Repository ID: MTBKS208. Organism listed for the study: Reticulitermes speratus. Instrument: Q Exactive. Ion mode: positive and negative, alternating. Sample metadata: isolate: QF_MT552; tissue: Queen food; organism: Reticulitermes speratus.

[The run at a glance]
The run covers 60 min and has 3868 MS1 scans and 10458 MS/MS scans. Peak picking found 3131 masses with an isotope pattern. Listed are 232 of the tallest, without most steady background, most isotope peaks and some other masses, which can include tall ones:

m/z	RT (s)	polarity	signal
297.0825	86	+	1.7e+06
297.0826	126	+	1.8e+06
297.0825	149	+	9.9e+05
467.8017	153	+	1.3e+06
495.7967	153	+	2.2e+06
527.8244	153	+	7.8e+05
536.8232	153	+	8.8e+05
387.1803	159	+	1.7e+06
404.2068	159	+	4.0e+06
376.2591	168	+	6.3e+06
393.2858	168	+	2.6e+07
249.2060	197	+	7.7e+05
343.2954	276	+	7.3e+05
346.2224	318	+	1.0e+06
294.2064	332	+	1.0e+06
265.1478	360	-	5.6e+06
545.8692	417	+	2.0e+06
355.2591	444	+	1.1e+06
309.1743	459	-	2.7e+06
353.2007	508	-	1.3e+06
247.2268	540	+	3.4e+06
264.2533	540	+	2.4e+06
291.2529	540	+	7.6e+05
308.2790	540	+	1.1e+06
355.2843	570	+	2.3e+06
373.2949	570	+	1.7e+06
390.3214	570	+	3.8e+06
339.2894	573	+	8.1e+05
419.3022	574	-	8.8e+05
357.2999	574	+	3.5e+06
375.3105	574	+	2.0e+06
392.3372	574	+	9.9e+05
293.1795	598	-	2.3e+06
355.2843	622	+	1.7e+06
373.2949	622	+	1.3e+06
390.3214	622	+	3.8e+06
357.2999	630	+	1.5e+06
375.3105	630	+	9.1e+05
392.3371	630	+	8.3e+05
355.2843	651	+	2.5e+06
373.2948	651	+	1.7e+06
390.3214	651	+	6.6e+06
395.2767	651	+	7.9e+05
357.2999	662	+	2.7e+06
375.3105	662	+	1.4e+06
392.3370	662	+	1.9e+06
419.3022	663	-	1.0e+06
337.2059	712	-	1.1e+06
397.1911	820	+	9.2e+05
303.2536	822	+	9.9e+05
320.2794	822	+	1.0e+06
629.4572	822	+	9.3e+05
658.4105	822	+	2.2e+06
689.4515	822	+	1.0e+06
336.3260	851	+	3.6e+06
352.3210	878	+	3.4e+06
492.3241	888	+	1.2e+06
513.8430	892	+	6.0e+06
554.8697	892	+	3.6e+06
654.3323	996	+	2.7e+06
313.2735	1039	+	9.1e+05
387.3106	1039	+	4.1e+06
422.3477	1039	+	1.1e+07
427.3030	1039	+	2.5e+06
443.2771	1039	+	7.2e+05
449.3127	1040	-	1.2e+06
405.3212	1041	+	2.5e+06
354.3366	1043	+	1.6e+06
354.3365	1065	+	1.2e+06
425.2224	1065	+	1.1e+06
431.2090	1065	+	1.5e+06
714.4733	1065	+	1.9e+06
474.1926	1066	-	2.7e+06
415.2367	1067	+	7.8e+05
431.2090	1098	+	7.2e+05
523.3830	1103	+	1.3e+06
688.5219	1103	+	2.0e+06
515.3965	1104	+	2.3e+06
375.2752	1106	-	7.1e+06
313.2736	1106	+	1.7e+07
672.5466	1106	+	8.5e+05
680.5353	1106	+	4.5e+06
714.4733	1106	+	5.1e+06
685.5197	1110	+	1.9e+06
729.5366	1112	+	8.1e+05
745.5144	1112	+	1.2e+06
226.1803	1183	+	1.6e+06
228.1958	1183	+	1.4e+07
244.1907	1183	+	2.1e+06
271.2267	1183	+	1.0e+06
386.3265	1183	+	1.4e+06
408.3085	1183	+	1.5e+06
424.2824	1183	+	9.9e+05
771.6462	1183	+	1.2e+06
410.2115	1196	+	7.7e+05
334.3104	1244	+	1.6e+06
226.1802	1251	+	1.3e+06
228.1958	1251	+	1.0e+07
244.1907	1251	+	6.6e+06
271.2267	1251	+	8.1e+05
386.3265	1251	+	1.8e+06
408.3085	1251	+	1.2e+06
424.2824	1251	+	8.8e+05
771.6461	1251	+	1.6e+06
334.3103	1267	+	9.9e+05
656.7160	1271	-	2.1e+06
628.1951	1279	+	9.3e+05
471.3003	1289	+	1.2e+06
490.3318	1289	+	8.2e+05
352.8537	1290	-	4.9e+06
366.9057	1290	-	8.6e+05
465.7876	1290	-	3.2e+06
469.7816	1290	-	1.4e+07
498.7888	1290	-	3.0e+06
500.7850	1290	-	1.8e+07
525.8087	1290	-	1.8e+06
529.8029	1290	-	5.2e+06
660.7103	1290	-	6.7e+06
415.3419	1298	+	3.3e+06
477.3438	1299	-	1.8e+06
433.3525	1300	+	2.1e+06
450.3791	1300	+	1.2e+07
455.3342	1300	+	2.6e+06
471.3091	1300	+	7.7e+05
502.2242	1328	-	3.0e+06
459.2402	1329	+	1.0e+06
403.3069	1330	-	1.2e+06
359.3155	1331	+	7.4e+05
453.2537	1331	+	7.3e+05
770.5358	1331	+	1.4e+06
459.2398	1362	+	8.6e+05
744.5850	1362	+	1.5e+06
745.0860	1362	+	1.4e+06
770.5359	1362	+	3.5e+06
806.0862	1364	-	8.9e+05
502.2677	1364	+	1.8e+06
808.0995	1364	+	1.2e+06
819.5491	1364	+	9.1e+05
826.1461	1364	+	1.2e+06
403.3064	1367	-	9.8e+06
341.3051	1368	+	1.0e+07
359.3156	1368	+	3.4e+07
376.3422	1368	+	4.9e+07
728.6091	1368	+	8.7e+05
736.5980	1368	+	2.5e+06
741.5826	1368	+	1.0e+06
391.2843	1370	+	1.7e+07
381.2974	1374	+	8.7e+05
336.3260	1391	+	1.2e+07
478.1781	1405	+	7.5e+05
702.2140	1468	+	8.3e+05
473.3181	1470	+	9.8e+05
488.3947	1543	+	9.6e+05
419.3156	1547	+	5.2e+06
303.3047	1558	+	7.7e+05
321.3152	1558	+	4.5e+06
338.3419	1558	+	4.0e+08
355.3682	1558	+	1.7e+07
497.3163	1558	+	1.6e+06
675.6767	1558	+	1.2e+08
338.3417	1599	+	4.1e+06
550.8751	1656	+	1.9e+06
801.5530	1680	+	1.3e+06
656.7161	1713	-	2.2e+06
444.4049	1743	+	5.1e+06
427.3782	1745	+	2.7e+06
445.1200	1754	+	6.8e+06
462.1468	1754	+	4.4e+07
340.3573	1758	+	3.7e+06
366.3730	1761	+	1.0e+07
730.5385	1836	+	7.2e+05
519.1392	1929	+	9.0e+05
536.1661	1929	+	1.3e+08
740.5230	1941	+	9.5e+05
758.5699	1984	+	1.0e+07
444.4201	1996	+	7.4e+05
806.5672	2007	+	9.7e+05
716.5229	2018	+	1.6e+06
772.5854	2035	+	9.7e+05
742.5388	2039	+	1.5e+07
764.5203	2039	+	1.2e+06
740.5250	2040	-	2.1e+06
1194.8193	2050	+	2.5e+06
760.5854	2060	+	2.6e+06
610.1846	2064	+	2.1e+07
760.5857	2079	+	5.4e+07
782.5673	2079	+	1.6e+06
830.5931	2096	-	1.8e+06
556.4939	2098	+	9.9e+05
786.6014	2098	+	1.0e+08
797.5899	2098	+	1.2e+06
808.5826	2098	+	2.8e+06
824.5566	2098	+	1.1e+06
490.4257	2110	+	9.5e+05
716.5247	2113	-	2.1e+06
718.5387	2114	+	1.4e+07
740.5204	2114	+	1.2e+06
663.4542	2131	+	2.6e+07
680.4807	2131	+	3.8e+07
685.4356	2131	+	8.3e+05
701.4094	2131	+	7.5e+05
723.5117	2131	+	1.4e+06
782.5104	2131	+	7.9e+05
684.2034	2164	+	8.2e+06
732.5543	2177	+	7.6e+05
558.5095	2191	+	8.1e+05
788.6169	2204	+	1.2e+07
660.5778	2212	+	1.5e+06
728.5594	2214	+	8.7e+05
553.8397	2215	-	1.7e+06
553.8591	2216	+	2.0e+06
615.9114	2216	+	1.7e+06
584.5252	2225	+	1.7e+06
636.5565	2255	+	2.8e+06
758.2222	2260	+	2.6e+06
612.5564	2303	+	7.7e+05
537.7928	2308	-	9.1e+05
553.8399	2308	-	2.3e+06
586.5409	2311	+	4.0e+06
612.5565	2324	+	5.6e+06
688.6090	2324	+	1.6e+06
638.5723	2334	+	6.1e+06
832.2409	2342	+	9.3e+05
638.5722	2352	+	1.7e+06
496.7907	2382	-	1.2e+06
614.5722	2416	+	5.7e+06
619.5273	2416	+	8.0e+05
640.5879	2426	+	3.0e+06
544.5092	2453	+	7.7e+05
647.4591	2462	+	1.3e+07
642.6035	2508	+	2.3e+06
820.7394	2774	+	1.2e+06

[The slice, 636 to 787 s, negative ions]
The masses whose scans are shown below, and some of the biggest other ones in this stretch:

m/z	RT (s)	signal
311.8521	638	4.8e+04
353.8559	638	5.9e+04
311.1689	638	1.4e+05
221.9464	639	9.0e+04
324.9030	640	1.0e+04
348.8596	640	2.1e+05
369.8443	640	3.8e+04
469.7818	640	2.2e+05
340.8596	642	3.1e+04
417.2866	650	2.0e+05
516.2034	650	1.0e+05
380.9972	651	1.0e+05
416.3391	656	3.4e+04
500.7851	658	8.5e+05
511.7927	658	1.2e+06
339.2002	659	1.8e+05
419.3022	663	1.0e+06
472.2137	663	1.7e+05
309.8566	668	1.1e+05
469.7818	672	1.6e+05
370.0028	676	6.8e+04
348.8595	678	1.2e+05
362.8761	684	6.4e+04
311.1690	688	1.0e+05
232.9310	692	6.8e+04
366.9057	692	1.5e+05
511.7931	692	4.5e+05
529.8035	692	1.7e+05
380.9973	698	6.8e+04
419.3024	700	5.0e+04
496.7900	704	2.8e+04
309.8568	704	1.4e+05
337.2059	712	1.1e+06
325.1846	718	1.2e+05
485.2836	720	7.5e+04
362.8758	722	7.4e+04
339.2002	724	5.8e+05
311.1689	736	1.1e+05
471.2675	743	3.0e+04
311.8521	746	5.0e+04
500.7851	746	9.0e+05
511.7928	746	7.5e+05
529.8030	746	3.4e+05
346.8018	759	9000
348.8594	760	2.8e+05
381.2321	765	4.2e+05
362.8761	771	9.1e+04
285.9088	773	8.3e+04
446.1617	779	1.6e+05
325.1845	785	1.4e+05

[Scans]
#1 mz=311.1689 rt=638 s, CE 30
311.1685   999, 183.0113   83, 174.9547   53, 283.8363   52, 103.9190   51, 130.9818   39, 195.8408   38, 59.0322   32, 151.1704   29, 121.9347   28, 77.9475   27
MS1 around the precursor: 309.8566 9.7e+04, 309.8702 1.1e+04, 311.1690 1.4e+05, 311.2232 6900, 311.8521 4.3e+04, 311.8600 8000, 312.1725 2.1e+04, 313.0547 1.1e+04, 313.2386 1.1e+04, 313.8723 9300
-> Tentative composition C17H27O3S-. A better scan would help confirm this.

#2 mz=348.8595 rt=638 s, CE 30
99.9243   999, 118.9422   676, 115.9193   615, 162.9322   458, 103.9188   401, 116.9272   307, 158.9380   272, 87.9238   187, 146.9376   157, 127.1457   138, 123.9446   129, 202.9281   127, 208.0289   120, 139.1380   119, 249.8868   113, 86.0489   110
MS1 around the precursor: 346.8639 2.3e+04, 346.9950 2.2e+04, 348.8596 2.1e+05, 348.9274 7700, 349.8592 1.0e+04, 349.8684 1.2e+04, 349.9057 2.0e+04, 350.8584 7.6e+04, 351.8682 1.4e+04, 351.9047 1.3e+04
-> Likely inorganic or metal-containing ion. Confidence 0.80.

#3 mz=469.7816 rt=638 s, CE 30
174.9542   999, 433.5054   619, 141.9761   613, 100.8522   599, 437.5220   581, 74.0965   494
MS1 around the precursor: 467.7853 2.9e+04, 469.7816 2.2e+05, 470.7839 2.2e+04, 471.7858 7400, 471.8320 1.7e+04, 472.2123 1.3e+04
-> Likely inorganic or metal-containing ion. Confidence 0.65.

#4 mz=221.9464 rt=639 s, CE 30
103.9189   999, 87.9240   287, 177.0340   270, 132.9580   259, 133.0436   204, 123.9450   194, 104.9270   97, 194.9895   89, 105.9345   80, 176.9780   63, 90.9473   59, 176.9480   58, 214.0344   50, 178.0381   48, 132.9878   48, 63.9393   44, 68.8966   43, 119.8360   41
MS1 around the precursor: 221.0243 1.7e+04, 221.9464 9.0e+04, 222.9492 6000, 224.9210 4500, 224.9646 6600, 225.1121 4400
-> Likely inorganic or metal-containing ion. Confidence 0.80.

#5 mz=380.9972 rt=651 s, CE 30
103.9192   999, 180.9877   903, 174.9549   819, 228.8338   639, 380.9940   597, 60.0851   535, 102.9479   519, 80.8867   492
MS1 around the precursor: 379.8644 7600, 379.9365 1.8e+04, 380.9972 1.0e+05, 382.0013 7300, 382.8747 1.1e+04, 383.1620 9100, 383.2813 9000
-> Likely inorganic or metal-containing ion. Confidence 0.65.

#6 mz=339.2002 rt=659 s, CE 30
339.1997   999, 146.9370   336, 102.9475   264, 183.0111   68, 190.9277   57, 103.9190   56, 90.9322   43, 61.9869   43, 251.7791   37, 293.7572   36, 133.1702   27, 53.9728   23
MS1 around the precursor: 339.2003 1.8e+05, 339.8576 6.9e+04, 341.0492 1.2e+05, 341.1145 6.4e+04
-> Tentative composition C19H31O3S-.

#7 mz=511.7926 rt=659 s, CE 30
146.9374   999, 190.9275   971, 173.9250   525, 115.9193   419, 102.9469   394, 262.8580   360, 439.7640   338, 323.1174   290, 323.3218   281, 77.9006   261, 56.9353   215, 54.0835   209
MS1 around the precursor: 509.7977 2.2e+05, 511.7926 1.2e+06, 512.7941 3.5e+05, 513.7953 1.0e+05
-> Likely inorganic or metal-containing ion. Confidence 0.80.

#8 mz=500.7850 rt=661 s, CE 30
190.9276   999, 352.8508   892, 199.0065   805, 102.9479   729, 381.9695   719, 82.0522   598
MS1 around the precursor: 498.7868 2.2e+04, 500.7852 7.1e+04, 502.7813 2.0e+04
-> Likely inorganic or metal-containing ion. Confidence 0.65.

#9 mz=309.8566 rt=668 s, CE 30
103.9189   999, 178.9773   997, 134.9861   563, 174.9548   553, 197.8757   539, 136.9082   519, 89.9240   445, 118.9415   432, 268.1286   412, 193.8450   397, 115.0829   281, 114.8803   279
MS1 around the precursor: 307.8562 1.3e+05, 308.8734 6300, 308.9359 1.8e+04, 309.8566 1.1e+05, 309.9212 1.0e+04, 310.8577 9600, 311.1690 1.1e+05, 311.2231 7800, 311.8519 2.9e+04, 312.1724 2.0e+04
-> Likely inorganic or metal-containing ion. Confidence 0.80.

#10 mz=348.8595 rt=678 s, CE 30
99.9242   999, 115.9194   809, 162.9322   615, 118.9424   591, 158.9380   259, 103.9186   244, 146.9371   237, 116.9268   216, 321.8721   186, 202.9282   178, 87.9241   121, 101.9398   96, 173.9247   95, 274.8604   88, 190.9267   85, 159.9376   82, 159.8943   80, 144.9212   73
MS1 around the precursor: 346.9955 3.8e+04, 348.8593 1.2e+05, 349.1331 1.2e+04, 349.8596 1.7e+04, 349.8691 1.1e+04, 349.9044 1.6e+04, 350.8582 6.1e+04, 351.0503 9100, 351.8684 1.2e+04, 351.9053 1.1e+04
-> Likely inorganic or metal-containing ion. Confidence 0.80.

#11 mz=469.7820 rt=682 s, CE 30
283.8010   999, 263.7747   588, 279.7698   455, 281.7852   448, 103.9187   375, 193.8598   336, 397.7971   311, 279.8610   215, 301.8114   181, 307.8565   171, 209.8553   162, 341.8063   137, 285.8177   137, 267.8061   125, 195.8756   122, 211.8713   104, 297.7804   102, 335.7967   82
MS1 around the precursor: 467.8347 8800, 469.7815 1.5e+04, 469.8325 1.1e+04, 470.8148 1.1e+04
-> Likely inorganic or metal-containing ion. Confidence 0.80.

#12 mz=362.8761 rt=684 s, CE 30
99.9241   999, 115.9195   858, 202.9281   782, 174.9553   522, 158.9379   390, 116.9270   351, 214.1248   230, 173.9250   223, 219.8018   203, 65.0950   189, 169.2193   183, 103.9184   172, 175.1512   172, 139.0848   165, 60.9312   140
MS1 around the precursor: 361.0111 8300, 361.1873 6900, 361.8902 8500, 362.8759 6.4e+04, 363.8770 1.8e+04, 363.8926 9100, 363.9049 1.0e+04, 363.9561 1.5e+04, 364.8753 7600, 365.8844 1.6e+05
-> Likely inorganic or metal-containing ion. Confidence 0.80.

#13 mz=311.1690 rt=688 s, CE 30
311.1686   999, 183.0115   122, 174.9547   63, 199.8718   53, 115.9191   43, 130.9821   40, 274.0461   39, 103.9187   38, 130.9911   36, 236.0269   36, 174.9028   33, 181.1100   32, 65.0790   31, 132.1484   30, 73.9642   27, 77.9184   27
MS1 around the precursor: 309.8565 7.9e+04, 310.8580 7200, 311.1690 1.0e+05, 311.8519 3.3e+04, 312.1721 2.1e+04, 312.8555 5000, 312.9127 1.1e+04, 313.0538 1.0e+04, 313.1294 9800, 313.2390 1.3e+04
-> Tentative composition C17H27O3S-. A better scan would help confirm this.

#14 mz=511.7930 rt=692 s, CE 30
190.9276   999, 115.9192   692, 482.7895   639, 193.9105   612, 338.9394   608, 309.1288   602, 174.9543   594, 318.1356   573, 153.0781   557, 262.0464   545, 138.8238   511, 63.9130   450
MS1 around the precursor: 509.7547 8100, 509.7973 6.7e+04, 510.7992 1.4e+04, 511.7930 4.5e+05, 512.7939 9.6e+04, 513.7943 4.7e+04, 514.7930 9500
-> Likely inorganic or metal-containing ion. Confidence 0.65.

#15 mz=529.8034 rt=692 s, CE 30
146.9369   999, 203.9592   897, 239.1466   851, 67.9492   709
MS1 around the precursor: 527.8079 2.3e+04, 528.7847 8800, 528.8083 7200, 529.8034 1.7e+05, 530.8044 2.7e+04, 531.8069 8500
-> Likely inorganic or metal-containing ion. Confidence 0.65.

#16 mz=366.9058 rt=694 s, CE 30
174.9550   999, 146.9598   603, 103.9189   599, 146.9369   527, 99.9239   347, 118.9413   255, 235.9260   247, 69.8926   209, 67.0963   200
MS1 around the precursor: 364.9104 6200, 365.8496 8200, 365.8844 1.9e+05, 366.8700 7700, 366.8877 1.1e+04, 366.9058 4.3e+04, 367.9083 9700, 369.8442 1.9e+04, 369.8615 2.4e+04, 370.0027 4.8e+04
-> Likely inorganic or metal-containing ion. Confidence 0.80.

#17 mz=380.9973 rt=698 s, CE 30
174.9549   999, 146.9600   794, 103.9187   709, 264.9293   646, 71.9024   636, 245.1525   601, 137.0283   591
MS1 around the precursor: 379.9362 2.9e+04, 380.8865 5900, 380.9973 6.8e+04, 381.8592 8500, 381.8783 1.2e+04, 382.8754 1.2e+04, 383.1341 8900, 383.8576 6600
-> Likely inorganic or metal-containing ion. Confidence 0.65.

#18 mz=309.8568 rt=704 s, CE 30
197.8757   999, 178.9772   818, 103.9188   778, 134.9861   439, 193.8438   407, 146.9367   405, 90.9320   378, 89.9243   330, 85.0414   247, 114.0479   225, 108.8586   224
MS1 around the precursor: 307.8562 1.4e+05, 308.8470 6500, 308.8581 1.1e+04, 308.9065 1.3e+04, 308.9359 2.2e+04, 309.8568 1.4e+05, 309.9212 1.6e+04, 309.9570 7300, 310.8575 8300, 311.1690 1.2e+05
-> Likely inorganic or metal-containing ion. Confidence 0.80.

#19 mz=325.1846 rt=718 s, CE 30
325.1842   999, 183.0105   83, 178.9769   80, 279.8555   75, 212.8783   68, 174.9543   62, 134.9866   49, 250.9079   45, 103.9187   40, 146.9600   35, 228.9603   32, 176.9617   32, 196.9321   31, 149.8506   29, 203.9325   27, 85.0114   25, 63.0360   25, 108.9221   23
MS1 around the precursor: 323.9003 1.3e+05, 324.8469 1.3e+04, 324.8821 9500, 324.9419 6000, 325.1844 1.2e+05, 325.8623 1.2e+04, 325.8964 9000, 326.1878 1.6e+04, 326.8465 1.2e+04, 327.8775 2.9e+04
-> Likely formula C18H30O3S ([M-H]-, ion C18H29O3S-).

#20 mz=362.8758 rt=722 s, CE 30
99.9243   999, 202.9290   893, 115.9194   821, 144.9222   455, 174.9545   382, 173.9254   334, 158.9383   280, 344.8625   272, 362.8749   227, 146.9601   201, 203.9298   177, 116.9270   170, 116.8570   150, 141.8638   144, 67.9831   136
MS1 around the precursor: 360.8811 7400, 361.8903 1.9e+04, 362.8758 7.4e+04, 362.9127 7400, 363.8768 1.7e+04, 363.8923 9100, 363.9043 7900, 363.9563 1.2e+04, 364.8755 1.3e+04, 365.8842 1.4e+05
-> Likely inorganic or metal-containing ion. Confidence 0.80.

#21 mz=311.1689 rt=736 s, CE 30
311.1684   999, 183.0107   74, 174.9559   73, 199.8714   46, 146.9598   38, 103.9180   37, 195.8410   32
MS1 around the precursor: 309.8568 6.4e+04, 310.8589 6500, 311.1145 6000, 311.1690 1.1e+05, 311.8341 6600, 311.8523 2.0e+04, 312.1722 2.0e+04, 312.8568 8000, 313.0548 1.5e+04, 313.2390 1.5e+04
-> Likely formula C17H28O3S ([M-H]-, ion C17H27O3S-).

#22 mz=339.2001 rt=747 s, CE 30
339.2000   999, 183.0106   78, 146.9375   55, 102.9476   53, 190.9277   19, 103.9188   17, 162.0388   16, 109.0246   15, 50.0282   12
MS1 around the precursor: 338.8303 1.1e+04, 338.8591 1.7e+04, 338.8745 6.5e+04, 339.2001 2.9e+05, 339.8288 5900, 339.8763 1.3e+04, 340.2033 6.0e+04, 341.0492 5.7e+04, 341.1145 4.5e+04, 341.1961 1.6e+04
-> Tentative composition C19H31O3S-.

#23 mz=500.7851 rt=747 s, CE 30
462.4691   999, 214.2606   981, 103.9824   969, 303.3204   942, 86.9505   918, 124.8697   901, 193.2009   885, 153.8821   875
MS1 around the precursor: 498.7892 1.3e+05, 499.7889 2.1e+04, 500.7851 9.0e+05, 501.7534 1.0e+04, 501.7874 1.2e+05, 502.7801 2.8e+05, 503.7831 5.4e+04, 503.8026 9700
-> Likely inorganic or metal-containing ion. A better scan would help confirm this. Confidence 0.77.

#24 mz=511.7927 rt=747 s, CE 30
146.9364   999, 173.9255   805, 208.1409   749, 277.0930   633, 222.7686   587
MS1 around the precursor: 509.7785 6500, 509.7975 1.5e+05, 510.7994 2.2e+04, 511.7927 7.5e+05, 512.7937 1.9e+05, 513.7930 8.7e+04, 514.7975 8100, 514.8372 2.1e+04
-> Likely inorganic or metal-containing ion. Confidence 0.65.

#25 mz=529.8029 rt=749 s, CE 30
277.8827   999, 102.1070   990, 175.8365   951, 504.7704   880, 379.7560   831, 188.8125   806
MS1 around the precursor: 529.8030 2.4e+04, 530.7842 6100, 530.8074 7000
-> Likely inorganic or metal-containing ion. Confidence 0.65.

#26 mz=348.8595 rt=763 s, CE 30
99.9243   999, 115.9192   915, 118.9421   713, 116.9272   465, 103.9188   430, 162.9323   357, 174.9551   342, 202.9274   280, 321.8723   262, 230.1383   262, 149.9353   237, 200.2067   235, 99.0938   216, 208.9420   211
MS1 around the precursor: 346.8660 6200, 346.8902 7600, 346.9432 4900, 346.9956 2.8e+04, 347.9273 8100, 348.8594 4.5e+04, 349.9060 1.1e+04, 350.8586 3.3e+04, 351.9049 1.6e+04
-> Likely inorganic or metal-containing ion. Confidence 0.80.

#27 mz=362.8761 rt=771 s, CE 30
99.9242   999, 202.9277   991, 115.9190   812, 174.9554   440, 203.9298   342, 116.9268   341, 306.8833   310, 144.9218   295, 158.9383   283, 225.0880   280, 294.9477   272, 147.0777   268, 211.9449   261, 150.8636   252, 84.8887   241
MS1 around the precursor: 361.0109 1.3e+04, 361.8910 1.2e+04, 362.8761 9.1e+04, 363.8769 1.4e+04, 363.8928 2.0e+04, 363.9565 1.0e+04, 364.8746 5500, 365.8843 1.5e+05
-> Likely inorganic or metal-containing ion. Confidence 0.80.

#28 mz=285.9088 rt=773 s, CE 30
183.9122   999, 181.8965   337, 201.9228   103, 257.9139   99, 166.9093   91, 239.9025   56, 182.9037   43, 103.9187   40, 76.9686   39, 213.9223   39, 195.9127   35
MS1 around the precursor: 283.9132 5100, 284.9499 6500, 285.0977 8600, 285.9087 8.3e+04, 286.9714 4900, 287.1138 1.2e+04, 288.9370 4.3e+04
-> Likely inorganic or metal-containing ion. Confidence 0.80.

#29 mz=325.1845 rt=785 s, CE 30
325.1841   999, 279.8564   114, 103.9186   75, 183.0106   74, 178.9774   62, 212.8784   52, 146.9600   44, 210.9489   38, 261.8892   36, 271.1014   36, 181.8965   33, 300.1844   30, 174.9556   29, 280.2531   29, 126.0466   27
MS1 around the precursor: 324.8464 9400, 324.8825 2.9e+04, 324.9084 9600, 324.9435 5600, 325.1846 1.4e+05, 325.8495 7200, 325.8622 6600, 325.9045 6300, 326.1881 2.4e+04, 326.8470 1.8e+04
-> Likely formula C18H30O3S ([M-H]-, ion C18H29O3S-).

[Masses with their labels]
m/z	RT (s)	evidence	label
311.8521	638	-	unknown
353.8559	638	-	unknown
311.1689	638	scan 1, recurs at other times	tentatively C17H27O3S- (perhaps background, or a peak's tail)
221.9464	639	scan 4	probably an inorganic or metal-containing ion
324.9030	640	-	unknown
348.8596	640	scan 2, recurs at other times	probably an inorganic or metal-containing ion (perhaps background, or a peak's tail)
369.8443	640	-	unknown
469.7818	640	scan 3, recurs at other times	probably an inorganic or metal-containing ion (perhaps background, or a peak's tail)
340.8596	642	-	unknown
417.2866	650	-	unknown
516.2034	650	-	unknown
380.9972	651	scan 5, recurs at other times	probably an inorganic or metal-containing ion (perhaps background, or a peak's tail)
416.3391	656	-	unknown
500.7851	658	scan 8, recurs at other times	probably an inorganic or metal-containing ion (perhaps background, or a peak's tail)
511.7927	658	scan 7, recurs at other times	probably an inorganic or metal-containing ion (perhaps background, or a peak's tail)
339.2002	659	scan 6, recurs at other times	tentatively C19H31O3S- (perhaps background, or a peak's tail)
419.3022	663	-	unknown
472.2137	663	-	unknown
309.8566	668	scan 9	probably an inorganic or metal-containing ion
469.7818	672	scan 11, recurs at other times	probably an inorganic or metal-containing ion (perhaps background, or a peak's tail)
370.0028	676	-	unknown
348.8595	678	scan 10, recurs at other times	probably an inorganic or metal-containing ion (perhaps background, or a peak's tail)
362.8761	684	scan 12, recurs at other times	probably an inorganic or metal-containing ion (perhaps background, or a peak's tail)
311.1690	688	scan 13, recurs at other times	tentatively C17H27O3S- (perhaps background, or a peak's tail)
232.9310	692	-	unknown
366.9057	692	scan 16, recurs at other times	probably an inorganic or metal-containing ion (perhaps background, or a peak's tail)
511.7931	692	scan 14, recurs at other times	probably an inorganic or metal-containing ion (perhaps background, or a peak's tail)
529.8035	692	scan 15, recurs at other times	probably an inorganic or metal-containing ion (perhaps background, or a peak's tail)
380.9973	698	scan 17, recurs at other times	probably an inorganic or metal-containing ion (perhaps background, or a peak's tail)
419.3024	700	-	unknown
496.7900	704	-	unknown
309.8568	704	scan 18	probably an inorganic or metal-containing ion
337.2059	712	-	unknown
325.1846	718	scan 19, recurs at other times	probably C18H30O3S [M-H]- (perhaps background, or a peak's tail)
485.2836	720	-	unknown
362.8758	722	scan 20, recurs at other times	probably an inorganic or metal-containing ion (perhaps background, or a peak's tail)
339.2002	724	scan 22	tentatively C19H31O3S-
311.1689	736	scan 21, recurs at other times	probably C17H28O3S [M-H]- (perhaps background, or a peak's tail)
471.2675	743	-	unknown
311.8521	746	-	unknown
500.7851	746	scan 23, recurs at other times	probably an inorganic or metal-containing ion (perhaps background, or a peak's tail)
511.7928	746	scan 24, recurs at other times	probably an inorganic or metal-containing ion (perhaps background, or a peak's tail)
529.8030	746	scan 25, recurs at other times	probably an inorganic or metal-containing ion (perhaps background, or a peak's tail)
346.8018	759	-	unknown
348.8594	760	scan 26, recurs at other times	probably an inorganic or metal-containing ion (perhaps background, or a peak's tail)
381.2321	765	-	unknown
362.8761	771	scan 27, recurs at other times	probably an inorganic or metal-containing ion (perhaps background, or a peak's tail)
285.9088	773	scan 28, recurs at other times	probably an inorganic or metal-containing ion (perhaps background, or a peak's tail)
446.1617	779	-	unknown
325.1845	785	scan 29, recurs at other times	probably C18H30O3S [M-H]- (perhaps background, or a peak's tail)